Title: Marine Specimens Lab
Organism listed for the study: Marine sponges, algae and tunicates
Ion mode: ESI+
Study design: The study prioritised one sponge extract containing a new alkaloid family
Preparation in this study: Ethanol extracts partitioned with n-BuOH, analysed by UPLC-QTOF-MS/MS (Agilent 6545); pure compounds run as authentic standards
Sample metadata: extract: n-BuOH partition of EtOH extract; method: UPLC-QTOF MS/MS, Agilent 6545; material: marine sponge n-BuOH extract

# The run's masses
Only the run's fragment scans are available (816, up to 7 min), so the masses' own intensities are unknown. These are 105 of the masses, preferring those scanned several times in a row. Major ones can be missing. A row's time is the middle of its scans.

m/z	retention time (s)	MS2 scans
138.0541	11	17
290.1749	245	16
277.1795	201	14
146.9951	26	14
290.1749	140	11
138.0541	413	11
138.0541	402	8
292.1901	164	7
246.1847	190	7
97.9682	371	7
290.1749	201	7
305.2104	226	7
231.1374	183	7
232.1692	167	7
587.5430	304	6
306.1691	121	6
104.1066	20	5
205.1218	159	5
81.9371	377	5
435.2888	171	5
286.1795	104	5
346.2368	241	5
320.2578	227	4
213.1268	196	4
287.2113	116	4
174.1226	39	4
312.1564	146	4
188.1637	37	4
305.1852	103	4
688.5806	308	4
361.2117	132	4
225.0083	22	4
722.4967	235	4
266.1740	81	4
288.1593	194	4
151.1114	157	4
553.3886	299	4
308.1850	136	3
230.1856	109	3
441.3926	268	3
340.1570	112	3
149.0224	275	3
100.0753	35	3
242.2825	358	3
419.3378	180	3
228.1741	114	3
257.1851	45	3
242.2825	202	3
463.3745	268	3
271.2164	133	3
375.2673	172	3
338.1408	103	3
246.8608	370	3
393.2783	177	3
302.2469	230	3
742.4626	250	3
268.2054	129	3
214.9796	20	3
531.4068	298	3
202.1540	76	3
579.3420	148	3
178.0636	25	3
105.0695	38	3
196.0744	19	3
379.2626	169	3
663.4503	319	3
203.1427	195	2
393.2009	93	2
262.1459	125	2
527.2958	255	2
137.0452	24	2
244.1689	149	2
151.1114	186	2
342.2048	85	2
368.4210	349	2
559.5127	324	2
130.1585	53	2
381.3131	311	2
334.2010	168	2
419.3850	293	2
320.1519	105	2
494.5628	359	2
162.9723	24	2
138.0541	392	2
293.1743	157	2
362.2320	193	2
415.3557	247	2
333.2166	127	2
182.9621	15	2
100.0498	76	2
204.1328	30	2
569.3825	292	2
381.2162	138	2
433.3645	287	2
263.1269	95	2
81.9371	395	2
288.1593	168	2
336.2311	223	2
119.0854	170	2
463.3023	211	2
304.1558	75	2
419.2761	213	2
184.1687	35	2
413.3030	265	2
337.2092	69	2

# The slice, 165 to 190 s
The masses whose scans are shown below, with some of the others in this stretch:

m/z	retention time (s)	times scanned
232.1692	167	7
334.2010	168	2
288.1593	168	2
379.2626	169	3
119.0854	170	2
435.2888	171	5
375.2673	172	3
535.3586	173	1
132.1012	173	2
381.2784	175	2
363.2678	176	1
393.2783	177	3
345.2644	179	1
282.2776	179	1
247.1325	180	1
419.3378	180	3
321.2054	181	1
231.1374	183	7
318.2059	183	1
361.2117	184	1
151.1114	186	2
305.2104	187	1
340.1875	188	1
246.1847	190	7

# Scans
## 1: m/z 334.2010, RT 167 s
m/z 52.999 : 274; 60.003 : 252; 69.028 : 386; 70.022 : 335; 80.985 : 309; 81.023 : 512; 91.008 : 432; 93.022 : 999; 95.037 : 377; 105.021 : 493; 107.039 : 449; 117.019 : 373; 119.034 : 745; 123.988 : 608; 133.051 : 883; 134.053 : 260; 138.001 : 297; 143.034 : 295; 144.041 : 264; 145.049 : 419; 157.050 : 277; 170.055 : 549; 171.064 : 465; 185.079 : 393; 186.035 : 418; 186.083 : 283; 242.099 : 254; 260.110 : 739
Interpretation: Ion formula probably C19H28NO4+. Much of the strong signal is not assigned to this ion.

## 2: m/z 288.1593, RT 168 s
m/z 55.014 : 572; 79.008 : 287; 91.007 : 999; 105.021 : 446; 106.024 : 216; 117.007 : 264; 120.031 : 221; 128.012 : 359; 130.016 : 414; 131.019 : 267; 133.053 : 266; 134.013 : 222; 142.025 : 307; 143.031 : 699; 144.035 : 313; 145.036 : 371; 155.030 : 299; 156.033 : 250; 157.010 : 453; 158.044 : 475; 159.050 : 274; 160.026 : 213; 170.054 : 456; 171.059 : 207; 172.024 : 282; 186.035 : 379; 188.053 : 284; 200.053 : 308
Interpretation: Ion formula probably C17H22NO3+. This scan alone may not settle the call. Much of the strong signal is not assigned to this ion.

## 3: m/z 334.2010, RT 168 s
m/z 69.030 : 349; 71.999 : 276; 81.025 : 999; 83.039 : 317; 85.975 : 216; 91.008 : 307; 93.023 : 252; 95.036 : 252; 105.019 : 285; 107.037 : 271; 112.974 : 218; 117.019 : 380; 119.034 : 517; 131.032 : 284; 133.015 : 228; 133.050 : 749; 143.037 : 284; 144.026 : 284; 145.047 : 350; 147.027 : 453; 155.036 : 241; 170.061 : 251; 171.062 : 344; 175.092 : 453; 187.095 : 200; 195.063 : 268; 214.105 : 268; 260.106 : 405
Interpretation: Ion formula probably C19H28NO4+. Much of the strong signal is not assigned to this ion.

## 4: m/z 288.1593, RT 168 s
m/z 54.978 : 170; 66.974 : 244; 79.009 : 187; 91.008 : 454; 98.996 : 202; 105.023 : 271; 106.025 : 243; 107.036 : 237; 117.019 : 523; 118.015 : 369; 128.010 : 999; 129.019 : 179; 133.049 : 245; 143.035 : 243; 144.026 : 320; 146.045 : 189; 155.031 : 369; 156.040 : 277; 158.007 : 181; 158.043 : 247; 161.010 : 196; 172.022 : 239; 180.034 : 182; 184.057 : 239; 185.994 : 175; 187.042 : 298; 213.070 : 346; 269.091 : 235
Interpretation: Ion formula probably C17H22NO3+. This scan alone may not settle the call. Much of the strong signal is not assigned to this ion.

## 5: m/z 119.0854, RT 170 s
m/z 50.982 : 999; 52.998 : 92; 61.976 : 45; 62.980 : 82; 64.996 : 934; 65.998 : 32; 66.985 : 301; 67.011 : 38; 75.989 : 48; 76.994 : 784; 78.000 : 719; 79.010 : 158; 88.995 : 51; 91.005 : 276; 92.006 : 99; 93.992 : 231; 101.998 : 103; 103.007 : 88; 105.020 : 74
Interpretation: The ion is C9H11+. This scan alone may not settle the call. Much of the strong signal is not assigned to this ion.

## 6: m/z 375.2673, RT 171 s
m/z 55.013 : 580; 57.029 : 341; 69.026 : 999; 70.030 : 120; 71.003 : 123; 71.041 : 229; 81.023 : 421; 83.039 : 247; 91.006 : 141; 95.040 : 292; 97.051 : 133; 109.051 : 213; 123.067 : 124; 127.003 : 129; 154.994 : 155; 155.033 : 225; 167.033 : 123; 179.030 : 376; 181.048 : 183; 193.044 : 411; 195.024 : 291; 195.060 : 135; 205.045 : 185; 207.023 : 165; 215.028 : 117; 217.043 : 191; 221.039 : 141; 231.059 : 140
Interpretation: By mass alone: 127.003 C5H3O4+. Formula: undetermined. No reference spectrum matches.

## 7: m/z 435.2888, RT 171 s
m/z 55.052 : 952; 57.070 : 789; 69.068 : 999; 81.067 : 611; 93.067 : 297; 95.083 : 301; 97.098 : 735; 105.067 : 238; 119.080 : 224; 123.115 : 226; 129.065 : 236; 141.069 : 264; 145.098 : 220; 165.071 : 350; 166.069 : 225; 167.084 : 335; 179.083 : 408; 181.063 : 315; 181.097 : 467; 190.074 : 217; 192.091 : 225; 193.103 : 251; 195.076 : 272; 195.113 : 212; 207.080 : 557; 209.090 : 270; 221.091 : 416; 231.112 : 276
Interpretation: By mass alone: 119.080 C4H11N2O2+, 57.070 C4H9+. Formula: undetermined. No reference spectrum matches.

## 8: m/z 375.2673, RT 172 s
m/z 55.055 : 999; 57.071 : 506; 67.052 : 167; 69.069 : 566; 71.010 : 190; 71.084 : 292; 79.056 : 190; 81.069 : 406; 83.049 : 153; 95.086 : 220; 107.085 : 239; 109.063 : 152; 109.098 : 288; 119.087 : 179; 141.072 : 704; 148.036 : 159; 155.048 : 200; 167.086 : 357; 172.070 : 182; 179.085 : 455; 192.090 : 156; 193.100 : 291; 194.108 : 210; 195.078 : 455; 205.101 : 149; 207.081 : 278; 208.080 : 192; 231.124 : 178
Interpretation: By mass alone: 95.086 C7H11+, 71.084 C5H11+, 69.069 C5H9+, 57.071 C4H9+, 55.055 C4H7+. Formula: undetermined. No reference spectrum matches.

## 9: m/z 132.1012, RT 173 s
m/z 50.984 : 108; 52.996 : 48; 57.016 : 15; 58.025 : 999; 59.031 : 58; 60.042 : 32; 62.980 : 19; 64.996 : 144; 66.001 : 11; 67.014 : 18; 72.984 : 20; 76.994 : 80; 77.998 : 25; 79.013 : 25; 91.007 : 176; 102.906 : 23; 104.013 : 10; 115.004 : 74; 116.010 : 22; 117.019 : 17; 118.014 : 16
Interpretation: Ion formula probably C6H14NO2+. Much of the strong signal is not assigned to this ion.

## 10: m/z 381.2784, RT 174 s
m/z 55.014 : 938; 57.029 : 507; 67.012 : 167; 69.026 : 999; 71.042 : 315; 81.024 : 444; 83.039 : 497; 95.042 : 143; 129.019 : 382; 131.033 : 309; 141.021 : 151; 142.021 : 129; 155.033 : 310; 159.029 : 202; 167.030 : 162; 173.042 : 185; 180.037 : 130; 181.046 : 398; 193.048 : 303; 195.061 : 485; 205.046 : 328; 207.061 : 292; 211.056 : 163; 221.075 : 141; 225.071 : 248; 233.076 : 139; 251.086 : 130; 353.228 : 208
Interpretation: Ion formula probably C24H38NaO2+. This ion alone may not settle the call. Much of the strong signal is not assigned to this ion.

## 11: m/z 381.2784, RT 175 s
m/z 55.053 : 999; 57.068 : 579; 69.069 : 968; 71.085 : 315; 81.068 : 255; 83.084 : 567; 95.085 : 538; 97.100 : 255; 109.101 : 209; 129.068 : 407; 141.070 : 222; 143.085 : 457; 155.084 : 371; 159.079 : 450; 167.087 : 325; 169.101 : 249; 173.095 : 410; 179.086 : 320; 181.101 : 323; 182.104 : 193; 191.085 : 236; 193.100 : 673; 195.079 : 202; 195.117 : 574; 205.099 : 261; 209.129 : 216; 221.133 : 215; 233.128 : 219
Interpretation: By mass alone: 97.100 C7H13+, 83.084 C6H11+, 71.085 C5H11+, 69.069 C5H9+, 55.053 C4H7+. Tentative formulas, best first: C26H37O2+ 0.66. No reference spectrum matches.

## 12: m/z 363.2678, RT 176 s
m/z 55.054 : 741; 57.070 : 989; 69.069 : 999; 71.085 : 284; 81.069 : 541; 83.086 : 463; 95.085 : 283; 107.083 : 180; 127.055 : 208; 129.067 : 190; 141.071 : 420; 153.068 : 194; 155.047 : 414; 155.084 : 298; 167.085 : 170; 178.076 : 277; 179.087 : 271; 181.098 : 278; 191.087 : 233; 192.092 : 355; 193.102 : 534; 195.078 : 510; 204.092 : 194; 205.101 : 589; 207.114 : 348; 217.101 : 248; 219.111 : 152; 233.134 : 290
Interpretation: By mass alone: 83.086 C6H11+, 71.085 C5H11+, 69.069 C5H9+, 57.070 C4H9+, 55.054 C4H7+. Formula: undetermined. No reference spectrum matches.

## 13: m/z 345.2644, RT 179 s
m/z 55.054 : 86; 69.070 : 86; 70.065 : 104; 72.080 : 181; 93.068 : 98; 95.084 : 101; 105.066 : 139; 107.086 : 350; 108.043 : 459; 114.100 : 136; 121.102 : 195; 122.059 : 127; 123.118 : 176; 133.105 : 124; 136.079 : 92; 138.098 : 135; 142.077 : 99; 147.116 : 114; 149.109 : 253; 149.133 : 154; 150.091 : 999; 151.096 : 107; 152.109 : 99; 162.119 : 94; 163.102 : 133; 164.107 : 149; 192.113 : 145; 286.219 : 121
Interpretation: By mass alone: 149.133 C11H17+, 123.118 C9H15+, 121.102 C9H13+, 107.086 C8H11+, 72.080 C4H10N+. Formula: undetermined. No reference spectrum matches.

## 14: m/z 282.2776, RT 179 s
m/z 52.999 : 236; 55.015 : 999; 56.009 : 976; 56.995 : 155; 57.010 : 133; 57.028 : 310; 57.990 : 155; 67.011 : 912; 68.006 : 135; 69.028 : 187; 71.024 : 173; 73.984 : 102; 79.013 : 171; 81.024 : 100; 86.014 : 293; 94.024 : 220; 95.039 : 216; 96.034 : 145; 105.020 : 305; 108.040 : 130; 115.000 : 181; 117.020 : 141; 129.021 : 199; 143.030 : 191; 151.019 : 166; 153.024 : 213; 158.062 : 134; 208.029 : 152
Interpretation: The ion is C18H36NO+. This scan alone may not settle the call. Much of the strong signal is not assigned to this ion.

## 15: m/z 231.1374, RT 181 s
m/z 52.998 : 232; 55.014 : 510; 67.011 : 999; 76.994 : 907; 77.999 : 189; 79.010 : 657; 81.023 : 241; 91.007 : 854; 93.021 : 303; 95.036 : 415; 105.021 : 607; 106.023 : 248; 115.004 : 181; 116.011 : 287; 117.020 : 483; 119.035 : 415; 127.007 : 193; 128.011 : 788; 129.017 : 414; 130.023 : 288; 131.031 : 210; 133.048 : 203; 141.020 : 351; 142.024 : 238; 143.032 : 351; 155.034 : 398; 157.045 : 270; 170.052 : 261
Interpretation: Ion formula probably C15H19O2+. The call may need more than this one scan. Much of the strong signal is not assigned to this ion.

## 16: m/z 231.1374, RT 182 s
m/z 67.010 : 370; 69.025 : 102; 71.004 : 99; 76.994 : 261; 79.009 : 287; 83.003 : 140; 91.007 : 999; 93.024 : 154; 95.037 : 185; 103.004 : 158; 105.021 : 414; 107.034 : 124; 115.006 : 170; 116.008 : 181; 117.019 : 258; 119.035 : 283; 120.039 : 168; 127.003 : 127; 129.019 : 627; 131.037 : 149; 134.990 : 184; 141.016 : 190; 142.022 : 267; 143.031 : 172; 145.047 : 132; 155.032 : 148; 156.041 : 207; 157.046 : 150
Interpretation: Ion formula probably C15H19O2+. This ion alone may not settle the call. Much of the strong signal is not assigned to this ion.

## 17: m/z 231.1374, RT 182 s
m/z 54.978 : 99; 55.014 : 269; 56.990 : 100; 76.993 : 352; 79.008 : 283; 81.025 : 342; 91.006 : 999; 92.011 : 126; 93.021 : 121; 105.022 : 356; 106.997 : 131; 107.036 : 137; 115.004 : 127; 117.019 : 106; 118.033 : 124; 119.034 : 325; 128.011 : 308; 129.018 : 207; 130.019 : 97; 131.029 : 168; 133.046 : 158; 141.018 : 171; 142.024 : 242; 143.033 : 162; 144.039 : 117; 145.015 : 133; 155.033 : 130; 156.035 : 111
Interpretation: Ion formula probably C15H19O2+. The call may need more than this one scan. Much of the strong signal is not assigned to this ion.

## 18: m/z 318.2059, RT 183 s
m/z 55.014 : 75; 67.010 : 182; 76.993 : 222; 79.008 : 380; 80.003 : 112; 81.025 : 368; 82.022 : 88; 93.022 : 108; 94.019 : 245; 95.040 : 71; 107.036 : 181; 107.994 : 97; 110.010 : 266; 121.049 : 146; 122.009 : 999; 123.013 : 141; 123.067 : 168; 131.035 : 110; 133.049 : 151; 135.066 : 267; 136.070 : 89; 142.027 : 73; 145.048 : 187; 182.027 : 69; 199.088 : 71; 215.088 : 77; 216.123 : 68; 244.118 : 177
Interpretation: Ion formula probably C19H28NO3+. Much of the strong signal is not assigned to this ion.

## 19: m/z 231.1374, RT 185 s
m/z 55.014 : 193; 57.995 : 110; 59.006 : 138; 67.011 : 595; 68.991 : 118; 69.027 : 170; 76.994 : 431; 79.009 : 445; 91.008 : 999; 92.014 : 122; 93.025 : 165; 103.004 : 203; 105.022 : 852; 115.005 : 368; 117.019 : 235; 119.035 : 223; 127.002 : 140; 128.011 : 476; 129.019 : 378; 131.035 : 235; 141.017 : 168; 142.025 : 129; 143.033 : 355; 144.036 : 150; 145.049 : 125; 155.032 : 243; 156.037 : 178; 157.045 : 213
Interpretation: The ion is C15H19O2+. This scan alone may not settle the call. Much of the strong signal is not assigned to this ion.

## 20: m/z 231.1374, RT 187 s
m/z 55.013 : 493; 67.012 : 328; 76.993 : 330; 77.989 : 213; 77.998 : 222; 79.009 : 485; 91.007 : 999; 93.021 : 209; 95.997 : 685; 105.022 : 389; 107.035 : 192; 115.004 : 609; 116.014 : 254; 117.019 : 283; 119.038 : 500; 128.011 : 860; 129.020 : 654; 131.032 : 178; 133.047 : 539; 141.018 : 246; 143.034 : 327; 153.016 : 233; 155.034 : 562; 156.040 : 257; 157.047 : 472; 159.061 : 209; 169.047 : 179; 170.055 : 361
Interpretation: The ion is C15H19O2+. This scan alone may not settle the call. Much of the strong signal is not assigned to this ion.

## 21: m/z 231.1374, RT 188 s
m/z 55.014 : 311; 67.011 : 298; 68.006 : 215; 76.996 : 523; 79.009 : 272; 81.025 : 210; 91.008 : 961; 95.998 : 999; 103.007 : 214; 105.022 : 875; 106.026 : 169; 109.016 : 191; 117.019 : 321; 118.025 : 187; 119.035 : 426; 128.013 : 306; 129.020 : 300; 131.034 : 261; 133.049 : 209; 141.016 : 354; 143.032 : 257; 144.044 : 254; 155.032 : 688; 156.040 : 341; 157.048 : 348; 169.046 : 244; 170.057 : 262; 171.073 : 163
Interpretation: The ion is C15H19O2+. This scan alone may not settle the call. Much of the strong signal is not assigned to this ion.

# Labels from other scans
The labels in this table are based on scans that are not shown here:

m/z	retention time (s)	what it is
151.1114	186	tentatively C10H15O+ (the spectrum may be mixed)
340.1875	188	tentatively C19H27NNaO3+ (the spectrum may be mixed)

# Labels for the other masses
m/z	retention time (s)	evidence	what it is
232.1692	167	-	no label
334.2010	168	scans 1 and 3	tentatively C19H28NO4+ (the spectrum may be mixed)
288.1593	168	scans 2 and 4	tentatively C17H22NO3+ (the spectrum may be mixed)
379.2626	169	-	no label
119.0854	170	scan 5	probably C9H11+ (the spectrum may be mixed)
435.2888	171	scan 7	no label
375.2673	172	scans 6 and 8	no label
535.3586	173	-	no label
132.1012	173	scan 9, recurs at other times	tentatively C6H14NO2+ (the spectrum may be mixed) (perhaps background, or a peak's tail)
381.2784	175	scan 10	tentatively C24H38NaO2+ (the spectrum may be mixed)
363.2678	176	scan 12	no label
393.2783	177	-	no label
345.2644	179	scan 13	no label
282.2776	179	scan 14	probably C18H36NO+ (the spectrum may be mixed)
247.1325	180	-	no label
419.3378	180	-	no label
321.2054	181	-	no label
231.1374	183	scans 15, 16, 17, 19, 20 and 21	tentatively C15H19O2+ (the spectrum may be mixed)
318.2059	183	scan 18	tentatively C19H28NO3+ (the spectrum may be mixed)
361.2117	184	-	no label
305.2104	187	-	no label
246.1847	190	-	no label